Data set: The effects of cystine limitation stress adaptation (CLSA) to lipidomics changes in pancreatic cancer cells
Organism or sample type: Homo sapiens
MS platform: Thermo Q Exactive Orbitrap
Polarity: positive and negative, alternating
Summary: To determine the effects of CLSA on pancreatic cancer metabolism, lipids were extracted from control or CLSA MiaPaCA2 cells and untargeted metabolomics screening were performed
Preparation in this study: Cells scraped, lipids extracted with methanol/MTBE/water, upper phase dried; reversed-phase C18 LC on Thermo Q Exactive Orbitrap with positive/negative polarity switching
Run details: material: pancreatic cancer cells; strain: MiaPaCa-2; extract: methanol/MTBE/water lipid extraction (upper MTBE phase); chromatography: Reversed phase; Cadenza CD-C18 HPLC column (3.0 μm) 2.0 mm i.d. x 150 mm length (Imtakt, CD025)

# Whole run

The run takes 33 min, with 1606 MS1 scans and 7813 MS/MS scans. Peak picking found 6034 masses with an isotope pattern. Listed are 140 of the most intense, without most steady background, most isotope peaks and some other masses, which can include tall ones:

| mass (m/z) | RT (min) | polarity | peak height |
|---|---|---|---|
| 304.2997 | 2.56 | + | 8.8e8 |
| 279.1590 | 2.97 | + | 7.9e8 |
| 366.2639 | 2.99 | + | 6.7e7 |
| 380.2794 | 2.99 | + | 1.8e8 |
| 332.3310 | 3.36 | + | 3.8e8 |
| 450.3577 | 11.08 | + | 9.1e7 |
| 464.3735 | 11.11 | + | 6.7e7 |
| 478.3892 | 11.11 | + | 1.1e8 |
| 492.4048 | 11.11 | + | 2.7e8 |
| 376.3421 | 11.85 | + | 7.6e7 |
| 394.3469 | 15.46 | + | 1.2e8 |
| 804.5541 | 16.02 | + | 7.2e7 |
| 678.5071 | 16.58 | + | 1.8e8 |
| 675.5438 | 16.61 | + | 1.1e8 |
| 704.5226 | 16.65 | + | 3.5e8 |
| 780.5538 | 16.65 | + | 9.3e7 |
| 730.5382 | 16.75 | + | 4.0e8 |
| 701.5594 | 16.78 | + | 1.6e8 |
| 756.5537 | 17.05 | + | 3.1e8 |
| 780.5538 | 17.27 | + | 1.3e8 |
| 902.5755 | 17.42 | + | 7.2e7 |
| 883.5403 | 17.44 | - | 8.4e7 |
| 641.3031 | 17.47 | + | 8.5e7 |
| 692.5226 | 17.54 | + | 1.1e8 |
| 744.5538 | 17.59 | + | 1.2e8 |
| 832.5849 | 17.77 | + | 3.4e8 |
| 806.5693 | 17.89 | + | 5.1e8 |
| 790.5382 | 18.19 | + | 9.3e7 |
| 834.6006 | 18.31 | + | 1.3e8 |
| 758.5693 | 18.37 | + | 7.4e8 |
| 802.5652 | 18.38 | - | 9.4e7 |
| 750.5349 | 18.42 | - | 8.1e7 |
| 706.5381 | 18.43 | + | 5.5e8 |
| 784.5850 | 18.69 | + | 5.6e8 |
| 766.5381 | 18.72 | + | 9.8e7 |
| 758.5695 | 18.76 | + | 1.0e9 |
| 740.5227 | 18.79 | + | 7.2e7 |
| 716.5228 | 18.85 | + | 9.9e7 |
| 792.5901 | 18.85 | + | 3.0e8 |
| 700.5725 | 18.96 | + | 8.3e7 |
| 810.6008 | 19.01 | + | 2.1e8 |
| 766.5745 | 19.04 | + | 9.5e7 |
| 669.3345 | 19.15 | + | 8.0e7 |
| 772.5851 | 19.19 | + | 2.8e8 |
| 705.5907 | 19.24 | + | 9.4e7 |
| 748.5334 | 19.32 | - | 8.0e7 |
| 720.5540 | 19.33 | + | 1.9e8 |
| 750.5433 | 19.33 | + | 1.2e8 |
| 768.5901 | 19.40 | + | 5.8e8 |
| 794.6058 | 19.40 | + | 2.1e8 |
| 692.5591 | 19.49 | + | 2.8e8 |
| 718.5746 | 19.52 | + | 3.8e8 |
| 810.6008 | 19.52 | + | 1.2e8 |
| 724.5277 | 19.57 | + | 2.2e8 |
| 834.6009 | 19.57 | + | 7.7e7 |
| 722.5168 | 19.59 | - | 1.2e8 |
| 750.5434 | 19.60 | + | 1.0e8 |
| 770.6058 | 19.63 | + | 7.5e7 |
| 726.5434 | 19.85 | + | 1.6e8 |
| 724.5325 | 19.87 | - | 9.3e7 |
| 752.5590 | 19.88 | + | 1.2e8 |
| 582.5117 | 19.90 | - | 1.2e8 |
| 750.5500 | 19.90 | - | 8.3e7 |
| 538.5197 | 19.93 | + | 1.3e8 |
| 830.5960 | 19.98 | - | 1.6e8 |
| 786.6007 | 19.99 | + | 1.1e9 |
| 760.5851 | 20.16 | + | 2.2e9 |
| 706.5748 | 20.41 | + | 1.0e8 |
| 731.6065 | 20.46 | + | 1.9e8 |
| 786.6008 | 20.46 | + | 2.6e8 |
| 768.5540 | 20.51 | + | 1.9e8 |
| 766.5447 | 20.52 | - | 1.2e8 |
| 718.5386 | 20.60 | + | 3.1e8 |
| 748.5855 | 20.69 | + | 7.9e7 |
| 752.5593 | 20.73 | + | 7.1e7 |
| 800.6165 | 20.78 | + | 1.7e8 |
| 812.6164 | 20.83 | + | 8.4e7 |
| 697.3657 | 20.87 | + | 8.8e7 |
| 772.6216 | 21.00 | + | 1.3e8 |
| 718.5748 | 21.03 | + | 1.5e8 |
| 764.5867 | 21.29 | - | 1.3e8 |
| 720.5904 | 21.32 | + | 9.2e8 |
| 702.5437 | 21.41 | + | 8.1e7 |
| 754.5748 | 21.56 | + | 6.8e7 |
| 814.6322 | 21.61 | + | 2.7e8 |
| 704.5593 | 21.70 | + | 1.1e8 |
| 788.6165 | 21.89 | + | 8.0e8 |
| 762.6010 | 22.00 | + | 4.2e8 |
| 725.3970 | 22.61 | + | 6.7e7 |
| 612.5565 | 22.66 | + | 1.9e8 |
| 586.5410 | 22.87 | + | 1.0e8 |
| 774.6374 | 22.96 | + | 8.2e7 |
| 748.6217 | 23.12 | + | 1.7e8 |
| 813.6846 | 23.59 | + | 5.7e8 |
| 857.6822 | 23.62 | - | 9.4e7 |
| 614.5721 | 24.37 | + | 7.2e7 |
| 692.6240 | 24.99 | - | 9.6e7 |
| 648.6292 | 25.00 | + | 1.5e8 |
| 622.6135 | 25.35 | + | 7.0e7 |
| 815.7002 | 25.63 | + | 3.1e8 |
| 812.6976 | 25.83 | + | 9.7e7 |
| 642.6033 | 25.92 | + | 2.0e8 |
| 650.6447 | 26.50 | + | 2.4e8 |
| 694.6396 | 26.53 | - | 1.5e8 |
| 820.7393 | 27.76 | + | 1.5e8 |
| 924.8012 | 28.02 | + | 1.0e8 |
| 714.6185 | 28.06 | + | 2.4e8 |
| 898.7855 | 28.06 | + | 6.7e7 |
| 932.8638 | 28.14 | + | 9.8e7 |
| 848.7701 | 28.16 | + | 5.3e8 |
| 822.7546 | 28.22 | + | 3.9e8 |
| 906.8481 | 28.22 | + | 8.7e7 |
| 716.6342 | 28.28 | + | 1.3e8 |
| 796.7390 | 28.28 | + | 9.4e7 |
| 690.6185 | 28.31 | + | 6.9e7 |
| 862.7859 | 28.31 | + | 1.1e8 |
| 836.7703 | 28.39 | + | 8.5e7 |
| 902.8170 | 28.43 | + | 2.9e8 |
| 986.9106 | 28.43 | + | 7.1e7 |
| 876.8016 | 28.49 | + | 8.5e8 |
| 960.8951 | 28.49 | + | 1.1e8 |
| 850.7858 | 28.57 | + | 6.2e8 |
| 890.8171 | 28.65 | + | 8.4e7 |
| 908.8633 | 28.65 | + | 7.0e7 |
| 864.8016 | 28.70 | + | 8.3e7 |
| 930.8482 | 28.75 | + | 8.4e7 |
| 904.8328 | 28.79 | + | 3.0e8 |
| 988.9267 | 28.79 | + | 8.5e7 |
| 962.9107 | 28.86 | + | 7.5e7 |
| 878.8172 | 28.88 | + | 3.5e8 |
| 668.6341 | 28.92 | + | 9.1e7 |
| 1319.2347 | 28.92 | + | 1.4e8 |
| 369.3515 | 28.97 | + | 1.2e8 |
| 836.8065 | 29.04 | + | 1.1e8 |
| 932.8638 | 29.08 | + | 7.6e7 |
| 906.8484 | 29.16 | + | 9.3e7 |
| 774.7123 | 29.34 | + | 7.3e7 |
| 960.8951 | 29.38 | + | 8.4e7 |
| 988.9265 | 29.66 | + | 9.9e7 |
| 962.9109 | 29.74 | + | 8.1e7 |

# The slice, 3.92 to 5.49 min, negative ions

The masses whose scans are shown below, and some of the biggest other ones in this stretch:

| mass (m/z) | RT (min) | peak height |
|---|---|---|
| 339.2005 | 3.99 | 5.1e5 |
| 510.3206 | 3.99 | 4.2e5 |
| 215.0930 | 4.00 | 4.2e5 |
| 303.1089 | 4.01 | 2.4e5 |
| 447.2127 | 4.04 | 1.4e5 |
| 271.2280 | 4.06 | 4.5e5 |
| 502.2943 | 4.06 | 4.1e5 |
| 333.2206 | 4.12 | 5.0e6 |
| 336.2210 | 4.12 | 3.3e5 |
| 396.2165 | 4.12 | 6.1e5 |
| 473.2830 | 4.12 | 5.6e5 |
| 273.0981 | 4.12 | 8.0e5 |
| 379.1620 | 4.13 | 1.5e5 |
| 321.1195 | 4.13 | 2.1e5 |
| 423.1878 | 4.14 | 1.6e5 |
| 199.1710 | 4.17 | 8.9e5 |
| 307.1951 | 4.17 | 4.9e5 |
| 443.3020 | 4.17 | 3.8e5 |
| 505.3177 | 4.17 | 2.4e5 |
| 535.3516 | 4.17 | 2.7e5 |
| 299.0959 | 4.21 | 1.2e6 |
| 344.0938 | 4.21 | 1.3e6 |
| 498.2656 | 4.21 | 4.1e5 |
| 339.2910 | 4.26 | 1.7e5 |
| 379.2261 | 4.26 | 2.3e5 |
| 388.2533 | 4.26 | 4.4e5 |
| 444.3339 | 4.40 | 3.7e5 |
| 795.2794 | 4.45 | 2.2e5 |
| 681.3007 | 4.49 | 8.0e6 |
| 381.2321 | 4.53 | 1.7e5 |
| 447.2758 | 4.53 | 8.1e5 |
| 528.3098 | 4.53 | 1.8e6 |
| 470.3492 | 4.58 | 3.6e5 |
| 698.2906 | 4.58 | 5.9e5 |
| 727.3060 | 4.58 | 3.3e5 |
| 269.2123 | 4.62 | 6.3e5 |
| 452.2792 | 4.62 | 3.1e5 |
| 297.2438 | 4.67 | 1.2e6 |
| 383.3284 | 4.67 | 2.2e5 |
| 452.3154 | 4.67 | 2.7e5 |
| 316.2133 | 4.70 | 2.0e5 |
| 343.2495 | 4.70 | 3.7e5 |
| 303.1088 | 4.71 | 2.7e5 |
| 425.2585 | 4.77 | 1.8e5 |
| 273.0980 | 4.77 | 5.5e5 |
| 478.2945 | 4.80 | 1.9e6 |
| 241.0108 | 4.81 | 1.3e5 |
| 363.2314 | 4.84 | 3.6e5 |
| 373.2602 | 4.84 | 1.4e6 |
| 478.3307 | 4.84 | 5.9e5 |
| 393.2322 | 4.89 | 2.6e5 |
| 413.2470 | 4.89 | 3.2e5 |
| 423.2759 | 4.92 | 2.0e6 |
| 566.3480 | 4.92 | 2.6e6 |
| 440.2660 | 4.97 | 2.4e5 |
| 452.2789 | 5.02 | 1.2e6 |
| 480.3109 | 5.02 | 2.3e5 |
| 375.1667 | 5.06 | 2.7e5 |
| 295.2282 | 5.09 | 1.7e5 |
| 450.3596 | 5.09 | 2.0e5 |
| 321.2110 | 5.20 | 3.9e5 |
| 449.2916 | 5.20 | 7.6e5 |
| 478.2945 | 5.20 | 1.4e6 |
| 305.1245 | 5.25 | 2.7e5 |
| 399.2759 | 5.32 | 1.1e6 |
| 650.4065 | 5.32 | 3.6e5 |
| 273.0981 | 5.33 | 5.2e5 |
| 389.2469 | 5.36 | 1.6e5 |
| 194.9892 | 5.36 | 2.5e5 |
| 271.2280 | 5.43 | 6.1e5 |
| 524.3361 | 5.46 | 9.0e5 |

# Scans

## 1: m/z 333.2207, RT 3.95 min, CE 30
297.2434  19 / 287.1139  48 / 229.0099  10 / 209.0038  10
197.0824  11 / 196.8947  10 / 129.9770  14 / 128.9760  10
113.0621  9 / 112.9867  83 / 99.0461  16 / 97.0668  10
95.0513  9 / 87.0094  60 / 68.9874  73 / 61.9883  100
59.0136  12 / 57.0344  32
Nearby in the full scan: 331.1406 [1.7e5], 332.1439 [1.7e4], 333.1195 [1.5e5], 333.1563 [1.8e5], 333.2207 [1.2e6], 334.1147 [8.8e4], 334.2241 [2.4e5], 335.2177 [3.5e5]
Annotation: Tentative composition C18H34ClO3-. This ion alone may not settle the call. Some main peaks are unassigned, so the spectrum may be mixed.

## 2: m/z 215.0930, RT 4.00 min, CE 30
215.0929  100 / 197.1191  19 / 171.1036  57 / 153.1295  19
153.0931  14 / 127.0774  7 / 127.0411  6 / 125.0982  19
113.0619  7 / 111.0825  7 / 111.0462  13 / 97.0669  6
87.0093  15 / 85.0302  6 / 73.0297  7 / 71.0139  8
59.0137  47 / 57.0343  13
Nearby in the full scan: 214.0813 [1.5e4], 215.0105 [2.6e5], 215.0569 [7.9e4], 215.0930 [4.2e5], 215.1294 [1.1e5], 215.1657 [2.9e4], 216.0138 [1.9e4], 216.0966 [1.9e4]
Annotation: Tentative composition C10H15O5-. Confidence 0.84. The spectrum may be mixed.
Peaks:
- 57.0343: C3H5O-
- 59.0137: C2H3O2-
- 71.0139: C3H3O2-
- 73.0297: C3H5O2-
- 85.0302: C4H5O2-
- 87.0093: C3H3O3-
- 97.0669: C6H9O-
- 111.0462: C6H7O2-
- 111.0825: C7H11O-
- 113.0619: C6H9O2-
- 125.0982: C8H13O- loss of C2H2O4
- 127.0411: C6H7O3- loss of C4H8O2
- 127.0774: C7H11O2- loss of C3H4O3
- 153.0931: C9H13O2- loss of CH2O3
- 171.1036: C9H15O3- loss of CO2
- 215.0929: precursor

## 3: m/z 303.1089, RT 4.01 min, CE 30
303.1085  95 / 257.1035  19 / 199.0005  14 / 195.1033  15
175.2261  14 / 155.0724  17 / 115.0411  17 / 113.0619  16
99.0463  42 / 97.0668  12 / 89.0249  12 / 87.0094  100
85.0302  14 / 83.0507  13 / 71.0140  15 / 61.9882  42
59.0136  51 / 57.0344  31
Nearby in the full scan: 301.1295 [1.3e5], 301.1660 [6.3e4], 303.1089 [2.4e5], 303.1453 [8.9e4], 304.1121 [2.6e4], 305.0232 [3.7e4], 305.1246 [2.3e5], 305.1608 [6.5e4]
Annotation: Ion formula C13H19O8-; adduct and structure open. Confidence 0.91.
Peaks:
- 57.0344: C3H5O-
- 59.0136: C2H3O2-
- 71.0140: C3H3O2-
- 83.0507: C5H7O-
- 85.0302: C4H5O2-
- 87.0094: C3H3O3-
- 89.0249: C3H5O3-
- 97.0668: C6H9O-
- 115.0411: C5H7O3-
- 155.0724: C8H11O3-
- 195.1033: C11H15O3-
- 257.1035: C12H17O6- loss of CH2O2
- 303.1085: precursor

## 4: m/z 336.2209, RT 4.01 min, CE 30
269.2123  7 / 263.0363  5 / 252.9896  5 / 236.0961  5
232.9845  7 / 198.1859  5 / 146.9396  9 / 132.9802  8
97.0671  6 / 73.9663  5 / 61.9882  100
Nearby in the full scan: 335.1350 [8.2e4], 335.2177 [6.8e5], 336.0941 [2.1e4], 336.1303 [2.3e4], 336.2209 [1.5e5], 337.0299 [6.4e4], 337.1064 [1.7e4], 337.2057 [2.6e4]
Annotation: Ranked ion formulas (unconfirmed): C16H34NO4S- 0.38.

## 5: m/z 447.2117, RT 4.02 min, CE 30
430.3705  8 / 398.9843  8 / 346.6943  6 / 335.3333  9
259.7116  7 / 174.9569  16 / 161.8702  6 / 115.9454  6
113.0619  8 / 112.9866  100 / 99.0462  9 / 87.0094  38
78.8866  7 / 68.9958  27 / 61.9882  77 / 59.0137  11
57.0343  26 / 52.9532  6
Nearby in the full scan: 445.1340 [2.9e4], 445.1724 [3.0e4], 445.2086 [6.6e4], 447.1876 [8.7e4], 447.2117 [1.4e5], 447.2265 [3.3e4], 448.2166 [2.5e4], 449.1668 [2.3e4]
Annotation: Elutes with scan 1, and the two masses fit one molecule, C18H35ClO3, as [M-H]- there and [M+CF3COO]- here. Going by this scan only: Low-mass fragments fit 87.0094 C3H3O3-, 59.0137 C2H3O2-, 57.0343 C3H5O-.

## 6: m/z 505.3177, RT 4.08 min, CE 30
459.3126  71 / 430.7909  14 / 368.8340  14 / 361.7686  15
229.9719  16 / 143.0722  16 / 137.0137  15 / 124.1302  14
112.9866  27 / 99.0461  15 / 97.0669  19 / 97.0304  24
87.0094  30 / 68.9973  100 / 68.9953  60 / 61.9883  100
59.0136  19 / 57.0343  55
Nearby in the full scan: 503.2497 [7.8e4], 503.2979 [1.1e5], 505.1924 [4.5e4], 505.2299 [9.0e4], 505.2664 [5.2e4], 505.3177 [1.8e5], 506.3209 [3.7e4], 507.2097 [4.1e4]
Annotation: Losses from the precursor: CH2O2 to 459.3126. Low-mass fragments fit 143.0722 C7H11O3-, 87.0094 C3H3O3-, 59.0136 C2H3O2-, 57.0343 C3H5O-. The spectrum may be mixed.

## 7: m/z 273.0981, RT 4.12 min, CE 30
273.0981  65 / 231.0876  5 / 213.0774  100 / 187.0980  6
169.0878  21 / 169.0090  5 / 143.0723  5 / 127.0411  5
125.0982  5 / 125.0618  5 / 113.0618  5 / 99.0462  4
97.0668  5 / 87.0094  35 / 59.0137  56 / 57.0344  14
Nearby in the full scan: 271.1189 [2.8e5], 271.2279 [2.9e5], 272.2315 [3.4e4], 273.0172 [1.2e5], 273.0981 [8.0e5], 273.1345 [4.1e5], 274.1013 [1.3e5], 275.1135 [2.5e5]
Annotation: Ion formula C12H17O7-; adduct and structure open. Confidence 0.99.
Peaks:
- 57.0344: C3H5O-
- 59.0137: C2H3O2-
- 87.0094: C3H3O3-
- 97.0668: C6H9O-
- 99.0462: C5H7O2-
- 113.0618: C6H9O2-
- 125.0618: C7H9O2-
- 125.0982: C8H13O-
- 127.0411: C6H7O3-
- 143.0723: C7H11O3-
- 169.0878: C9H13O3-
- 187.0980: C9H15O4- loss of C3H2O3
- 213.0774: C10H13O5- loss of C2H4O2
- 231.0876: C10H15O6- loss of C2H2O
- 273.0981: precursor

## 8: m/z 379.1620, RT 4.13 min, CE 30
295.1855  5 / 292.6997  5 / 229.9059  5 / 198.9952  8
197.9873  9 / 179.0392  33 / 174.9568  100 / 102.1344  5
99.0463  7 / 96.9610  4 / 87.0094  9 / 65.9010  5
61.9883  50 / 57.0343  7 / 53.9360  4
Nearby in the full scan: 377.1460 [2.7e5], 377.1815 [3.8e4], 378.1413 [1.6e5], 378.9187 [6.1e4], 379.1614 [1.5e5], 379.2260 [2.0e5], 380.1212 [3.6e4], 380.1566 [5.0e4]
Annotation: Low-mass fragments fit 87.0094 C3H3O3-, 57.0343 C3H5O-. The spectrum may be mixed.

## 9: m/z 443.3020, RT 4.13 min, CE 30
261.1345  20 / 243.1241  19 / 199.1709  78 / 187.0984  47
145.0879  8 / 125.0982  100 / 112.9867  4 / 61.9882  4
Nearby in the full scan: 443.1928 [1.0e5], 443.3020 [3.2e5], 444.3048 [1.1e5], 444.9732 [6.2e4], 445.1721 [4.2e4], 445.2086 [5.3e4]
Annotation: Tentative composition C24H43O7-.
Peaks:
- 125.0982: C8H13O-
- 145.0879: C7H13O3-
- 187.0984: C9H15O4-
- 199.1709: C12H23O2-
- 243.1241: C12H19O5-
- 261.1345: C12H21O6-

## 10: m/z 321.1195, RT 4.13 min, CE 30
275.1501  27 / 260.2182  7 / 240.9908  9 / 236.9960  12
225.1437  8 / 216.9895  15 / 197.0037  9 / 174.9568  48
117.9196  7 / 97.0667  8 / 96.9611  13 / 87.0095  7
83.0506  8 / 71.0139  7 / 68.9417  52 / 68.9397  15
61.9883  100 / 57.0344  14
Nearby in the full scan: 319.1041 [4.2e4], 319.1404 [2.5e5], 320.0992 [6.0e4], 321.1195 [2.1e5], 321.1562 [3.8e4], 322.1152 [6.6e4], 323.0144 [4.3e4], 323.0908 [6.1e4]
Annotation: Tentative composition C13H21O9-. This ion alone may not settle the call. Some main peaks are unassigned, so the spectrum may be mixed.

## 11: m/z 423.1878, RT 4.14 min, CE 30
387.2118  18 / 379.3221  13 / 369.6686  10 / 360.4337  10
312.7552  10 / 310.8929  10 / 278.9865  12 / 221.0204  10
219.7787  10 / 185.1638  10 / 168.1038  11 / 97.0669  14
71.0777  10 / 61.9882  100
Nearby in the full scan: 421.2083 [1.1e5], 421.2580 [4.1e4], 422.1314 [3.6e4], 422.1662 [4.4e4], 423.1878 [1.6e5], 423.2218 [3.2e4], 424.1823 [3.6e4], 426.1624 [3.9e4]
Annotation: Losses from the precursor: HCl to 387.2118. Low-mass fragments fit 168.1038 C9H14NO2-.

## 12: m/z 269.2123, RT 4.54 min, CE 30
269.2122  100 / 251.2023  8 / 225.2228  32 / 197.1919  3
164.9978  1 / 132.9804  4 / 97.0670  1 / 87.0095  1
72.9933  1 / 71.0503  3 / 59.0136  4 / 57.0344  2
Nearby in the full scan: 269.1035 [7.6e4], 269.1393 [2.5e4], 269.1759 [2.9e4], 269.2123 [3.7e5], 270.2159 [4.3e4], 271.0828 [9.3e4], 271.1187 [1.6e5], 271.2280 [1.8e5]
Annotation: Ion formula C16H29O3-; adduct and structure open. Confidence 1.00.
Peaks:
- 57.0344: C3H5O-
- 59.0136: C2H3O2-
- 71.0503: C4H7O-
- 72.9933: C2HO3-
- 87.0095: C3H3O3-
- 197.1919: C13H25O- loss of C3H4O2
- 225.2228: C15H29O- loss of CO2
- 251.2023: C16H27O2- loss of H2O
- 269.2122: precursor

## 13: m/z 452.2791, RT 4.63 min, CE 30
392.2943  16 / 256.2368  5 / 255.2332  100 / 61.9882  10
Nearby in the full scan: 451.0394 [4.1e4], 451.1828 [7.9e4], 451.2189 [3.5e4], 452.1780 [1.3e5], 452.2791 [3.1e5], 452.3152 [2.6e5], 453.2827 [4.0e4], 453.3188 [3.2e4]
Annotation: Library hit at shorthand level: LPE 16:0 | C21H44NO7P | [M-H]-.
Peaks:
- 255.2332: C16H31O2-

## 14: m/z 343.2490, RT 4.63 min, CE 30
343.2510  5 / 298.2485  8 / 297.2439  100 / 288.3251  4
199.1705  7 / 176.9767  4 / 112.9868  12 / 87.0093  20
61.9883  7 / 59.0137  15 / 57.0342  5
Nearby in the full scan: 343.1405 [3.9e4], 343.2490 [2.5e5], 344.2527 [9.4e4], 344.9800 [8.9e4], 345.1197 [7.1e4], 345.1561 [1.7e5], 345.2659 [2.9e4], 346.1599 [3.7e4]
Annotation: Ion formula C19H35O5-; adduct and structure open. Confidence 0.99.
Peaks:
- 57.0342: C3H5O-
- 59.0137: C2H3O2-
- 87.0093: C3H3O3-
- 199.1705: C12H23O2-
- 297.2439: C18H33O3- loss of CH2O2
- 343.2510: precursor

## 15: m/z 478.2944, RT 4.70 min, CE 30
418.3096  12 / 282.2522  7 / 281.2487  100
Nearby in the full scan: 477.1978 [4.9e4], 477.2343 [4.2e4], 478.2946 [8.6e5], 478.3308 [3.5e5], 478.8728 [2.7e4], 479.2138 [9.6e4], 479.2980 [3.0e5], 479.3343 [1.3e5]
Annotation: Lipid: LPE 18:1 (C23H46NO7P, [M-H]-).
Peaks:
- 281.2487: C18H33O2-

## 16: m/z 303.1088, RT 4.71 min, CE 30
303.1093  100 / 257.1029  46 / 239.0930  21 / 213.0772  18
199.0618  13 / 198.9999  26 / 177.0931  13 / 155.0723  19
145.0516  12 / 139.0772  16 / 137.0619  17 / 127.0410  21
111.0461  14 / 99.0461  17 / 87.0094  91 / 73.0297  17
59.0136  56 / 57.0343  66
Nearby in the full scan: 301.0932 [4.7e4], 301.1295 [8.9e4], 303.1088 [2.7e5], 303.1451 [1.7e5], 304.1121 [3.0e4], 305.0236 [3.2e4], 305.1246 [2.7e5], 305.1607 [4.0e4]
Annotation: Ion formula C13H19O8-; adduct and structure open. Confidence 0.91.
Peaks:
- 57.0343: C3H5O-
- 59.0136: C2H3O2-
- 73.0297: C3H5O2-
- 87.0094: C3H3O3-
- 99.0461: C5H7O2-
- 111.0461: C6H7O2-
- 127.0410: C6H7O3-
- 137.0619: C8H9O2-
- 139.0772: C8H11O2-
- 145.0516: C6H9O4-
- 155.0723: C8H11O3-
- 177.0931: C11H13O2-
- 199.0618: C9H11O5-
- 213.0772: C10H13O5- loss of C3H6O3
- 239.0930: C12H15O5- loss of CH2O2 + H2O
- 257.1029: C12H17O6- loss of CH2O2
- 303.1093: precursor

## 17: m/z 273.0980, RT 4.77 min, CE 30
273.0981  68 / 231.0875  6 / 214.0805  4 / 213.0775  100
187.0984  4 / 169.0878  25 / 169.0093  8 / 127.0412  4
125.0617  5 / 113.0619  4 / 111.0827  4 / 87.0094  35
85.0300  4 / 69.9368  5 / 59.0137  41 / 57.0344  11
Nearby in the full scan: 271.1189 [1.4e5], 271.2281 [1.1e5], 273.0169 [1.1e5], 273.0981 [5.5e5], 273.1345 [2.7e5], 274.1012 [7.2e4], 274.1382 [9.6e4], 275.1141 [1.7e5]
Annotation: Ion formula C12H17O7-; adduct and structure open. Confidence 0.99.
Peaks:
- 57.0344: C3H5O-
- 59.0137: C2H3O2-
- 85.0300: C4H5O2-
- 87.0094: C3H3O3-
- 113.0619: C6H9O2-
- 125.0617: C7H9O2-
- 127.0412: C6H7O3-
- 169.0878: C9H13O3-
- 187.0984: C9H15O4- loss of C3H2O3
- 213.0775: C10H13O5- loss of C2H4O2
- 231.0875: C10H15O6- loss of C2H2O
- 273.0981: precursor

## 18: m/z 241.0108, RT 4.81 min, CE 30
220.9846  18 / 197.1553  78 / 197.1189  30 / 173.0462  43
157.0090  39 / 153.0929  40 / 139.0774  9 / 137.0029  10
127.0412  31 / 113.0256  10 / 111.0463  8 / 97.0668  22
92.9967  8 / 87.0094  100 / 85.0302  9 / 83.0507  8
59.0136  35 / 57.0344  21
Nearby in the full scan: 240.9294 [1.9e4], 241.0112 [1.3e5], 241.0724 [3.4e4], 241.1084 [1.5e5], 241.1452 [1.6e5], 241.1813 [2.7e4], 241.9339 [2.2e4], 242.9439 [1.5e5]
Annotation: Low-mass fragments fit 87.0094 C3H3O3-, 85.0302 C4H5O2-, 83.0507 C5H7O-, 59.0136 C2H3O2-, 57.0344 C3H5O-. The spectrum may be mixed.

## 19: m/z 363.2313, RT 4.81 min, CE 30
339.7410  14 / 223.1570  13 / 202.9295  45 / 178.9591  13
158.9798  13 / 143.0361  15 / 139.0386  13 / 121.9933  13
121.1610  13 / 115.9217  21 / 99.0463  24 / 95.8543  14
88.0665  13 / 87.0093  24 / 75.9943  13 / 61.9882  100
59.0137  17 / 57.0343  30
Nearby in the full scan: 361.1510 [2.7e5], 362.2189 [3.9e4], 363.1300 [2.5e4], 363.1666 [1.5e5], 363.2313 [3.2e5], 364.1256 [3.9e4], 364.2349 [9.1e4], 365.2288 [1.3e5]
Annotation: Low-mass fragments fit 87.0093 C3H3O3-, 59.0137 C2H3O2-, 57.0343 C3H5O-.

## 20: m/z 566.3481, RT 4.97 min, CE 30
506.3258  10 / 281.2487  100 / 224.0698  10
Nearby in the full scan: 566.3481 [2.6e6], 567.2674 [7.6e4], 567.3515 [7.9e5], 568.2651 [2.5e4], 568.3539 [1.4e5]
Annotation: Level 3: LPC 18:1 | C26H52NO7P | [M+HCOO]-. The chain is known only by its carbons and double bonds.
Peaks:
- 224.0698: C7H15NO5P-
- 281.2487: C18H33O2-
- 506.3258: C25H49NO7P- loss of C2H4O2

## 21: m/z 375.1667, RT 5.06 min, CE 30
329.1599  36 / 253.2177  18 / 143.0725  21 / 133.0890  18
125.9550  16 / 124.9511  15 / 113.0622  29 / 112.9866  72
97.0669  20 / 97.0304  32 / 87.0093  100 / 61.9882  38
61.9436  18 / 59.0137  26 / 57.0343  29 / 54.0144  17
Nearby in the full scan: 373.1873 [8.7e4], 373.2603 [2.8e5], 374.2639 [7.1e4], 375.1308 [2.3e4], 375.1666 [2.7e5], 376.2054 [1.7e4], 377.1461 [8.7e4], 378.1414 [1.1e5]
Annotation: Low-mass fragments fit 87.0093 C3H3O3-, 59.0137 C2H3O2-, 57.0343 C3H5O-.

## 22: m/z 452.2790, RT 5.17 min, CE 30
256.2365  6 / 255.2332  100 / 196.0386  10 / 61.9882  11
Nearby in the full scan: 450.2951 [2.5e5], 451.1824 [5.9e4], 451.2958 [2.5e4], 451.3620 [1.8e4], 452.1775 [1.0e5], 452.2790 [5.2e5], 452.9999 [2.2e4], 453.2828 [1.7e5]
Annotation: LPE 16:0, C21H44NO7P, [M-H]-; lysophosphatidylethanolamine by its class-specific fragments.
Peaks:
- 196.0386: C5H11NO5P-
- 255.2332: C16H31O2-

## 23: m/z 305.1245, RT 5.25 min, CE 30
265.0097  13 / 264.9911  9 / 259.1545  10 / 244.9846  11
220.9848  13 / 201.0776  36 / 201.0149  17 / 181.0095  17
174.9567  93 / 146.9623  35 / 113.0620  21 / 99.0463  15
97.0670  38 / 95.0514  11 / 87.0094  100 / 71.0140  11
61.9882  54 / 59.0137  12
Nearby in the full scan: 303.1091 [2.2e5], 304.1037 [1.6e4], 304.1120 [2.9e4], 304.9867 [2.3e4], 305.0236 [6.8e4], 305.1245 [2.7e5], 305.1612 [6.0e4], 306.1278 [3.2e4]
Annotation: Tentative composition C13H21O8-. This ion alone may not settle the call.

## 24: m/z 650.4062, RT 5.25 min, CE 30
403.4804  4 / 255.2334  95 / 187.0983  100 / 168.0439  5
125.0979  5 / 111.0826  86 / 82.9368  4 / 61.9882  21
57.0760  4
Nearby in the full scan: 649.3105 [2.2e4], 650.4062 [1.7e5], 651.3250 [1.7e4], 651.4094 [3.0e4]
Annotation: Ion formula C32H61NO10P-; adduct and structure open. Confidence 0.99.
Peaks:
- 111.0826: C7H11O-
- 125.0979: C8H13O-
- 168.0439: C4H11NO4P-
- 187.0983: C9H15O4-
- 255.2334: C16H31O2-

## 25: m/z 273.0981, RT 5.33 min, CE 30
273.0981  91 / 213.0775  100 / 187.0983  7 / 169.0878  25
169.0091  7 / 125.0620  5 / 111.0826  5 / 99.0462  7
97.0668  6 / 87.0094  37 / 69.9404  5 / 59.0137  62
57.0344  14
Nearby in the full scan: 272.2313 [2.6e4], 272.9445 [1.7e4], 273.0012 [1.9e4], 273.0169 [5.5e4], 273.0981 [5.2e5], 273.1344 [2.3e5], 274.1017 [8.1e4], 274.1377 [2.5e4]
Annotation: Ion formula C12H17O7-; adduct and structure open. Confidence 0.99.
Peaks:
- 57.0344: C3H5O-
- 59.0137: C2H3O2-
- 87.0094: C3H3O3-
- 97.0668: C6H9O-
- 99.0462: C5H7O2-
- 111.0826: C7H11O-
- 169.0878: C9H13O3-
- 187.0983: C9H15O4- loss of C3H2O3
- 213.0775: C10H13O5- loss of C2H4O2
- 273.0981: precursor

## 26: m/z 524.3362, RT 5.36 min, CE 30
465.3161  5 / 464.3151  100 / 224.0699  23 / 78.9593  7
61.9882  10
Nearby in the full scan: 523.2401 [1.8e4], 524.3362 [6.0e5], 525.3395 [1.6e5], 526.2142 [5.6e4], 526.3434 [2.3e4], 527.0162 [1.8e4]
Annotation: Ion formula C25H51NO8P-; adduct and structure open. Confidence 0.99.
Peaks:
- 78.9593: O3P-
- 224.0699: C7H15NO5P-
- 464.3151: C23H47NO6P- loss of C2H4O2

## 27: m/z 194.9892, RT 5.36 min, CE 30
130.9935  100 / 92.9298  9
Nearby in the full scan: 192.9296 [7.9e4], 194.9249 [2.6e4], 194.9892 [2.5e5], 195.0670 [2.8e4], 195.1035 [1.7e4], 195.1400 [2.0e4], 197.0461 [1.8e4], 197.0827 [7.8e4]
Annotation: Ranked ion formulas (unconfirmed): C5H8O4PS- 0.08.

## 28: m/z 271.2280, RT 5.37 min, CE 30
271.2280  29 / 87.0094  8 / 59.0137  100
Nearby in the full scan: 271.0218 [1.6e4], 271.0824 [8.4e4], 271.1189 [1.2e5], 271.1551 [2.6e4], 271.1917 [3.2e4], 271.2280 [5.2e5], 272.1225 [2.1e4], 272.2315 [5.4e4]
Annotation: Ion formula C16H31O3-; adduct and structure open. Confidence 0.98.
Peaks:
- 59.0137: C2H3O2-
- 87.0094: C3H3O3-
- 271.2280: precursor

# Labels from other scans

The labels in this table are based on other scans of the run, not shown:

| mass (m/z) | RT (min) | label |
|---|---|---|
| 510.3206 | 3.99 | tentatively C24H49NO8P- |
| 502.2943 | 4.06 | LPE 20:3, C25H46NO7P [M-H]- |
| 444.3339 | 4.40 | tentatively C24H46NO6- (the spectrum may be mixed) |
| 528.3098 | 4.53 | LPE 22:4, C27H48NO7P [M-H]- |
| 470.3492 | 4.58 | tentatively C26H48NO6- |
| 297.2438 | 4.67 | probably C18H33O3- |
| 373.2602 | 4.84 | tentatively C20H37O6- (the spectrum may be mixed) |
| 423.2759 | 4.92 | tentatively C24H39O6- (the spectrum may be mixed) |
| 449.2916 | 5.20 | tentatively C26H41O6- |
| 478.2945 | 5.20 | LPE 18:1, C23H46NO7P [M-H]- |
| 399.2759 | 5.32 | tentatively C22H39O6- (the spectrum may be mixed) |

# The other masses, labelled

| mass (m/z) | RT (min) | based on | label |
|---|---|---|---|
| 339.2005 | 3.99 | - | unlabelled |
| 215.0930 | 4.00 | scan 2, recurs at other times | tentatively C10H15O5- (the spectrum may be mixed) (perhaps background, or a peak's tail) |
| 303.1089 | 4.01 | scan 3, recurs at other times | C13H19O8- (perhaps background, or a peak's tail) |
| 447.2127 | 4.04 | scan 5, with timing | probably [M+CF3COO]- of the molecule that gives 333.2206 (tentatively C18H35ClO3) |
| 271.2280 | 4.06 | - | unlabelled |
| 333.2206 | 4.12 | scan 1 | tentatively C18H34ClO3- (the spectrum may be mixed), which with 396.2165 and 447.2127 fits [M-H]- of C18H35ClO3 |
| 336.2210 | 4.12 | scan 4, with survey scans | probably an isotope peak of 333.2206 |
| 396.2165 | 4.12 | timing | probably [M+NO3]- of the molecule that gives 333.2206 (tentatively C18H35ClO3) |
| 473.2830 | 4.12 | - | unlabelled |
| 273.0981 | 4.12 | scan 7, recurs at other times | C12H17O7- (perhaps background, or a peak's tail) |
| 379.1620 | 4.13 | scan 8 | unlabelled |
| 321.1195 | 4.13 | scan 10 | tentatively C13H21O9- (the spectrum may be mixed) |
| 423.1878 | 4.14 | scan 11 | unlabelled |
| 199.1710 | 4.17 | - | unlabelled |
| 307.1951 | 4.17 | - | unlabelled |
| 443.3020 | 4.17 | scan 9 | tentatively C24H43O7- |
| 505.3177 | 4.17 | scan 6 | unlabelled |
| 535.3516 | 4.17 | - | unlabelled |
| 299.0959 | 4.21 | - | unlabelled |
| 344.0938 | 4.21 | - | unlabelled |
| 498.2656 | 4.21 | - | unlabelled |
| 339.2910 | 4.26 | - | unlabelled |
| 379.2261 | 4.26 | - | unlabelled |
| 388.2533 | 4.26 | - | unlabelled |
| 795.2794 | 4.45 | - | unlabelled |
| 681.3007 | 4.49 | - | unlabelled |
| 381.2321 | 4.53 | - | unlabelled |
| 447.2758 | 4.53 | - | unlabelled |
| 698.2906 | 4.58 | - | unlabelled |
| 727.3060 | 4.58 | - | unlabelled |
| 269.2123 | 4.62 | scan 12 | C16H29O3- |
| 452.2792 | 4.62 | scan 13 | putatively LPE 16:0, C21H44NO7P [M-H]- |
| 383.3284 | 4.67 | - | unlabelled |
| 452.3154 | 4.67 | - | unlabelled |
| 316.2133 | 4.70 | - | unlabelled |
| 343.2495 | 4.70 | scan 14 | C19H35O5- |
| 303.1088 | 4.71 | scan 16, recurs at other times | C13H19O8- (perhaps background, or a peak's tail) |
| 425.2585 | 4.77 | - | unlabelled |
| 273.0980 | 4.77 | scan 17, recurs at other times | C12H17O7- (perhaps background, or a peak's tail) |
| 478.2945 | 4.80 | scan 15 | LPE 18:1, C23H46NO7P [M-H]- |
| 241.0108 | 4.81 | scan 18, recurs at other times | unlabelled (perhaps background, or a peak's tail) |
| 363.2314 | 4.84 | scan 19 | unlabelled |
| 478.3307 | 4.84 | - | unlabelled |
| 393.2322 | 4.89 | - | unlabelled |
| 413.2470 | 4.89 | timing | probably [M+Cl]- of the molecule that gives 423.2759 (tentatively C23H38O4) |
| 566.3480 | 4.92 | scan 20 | LPC 18:1, C26H52NO7P [M+HCOO]- |
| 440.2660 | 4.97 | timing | probably [M+NO3]- of the molecule that gives 423.2759 (tentatively C23H38O4) |
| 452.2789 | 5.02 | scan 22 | LPE 16:0, C21H44NO7P [M-H]- |
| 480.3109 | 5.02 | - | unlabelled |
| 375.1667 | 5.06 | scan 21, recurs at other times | unlabelled (perhaps background, or a peak's tail) |
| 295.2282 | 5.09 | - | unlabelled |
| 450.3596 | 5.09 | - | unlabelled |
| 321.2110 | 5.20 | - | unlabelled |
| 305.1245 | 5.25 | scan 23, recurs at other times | tentatively C13H21O8- (perhaps background, or a peak's tail) |
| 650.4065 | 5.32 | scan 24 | C32H61NO10P- |
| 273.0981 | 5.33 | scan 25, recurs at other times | C12H17O7- (perhaps background, or a peak's tail) |
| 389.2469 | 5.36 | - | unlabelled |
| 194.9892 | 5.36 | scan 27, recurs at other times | unlabelled (perhaps background, or a peak's tail) |
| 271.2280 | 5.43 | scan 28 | C16H31O3- |
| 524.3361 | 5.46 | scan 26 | C25H51NO8P- |

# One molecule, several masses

- At 4.12 min, 3 masses probably come from one molecule, C18H35ClO3: 333.2206 [M-H]-, 396.2165 [M+NO3]- and 447.2127 [M+CF3COO]-.
- At 4.92 min, 3 masses probably come from one molecule, C23H38O4: 423.2759 [M+HCOO]-, 413.2470 [M+Cl]- and 440.2660 [M+NO3]-.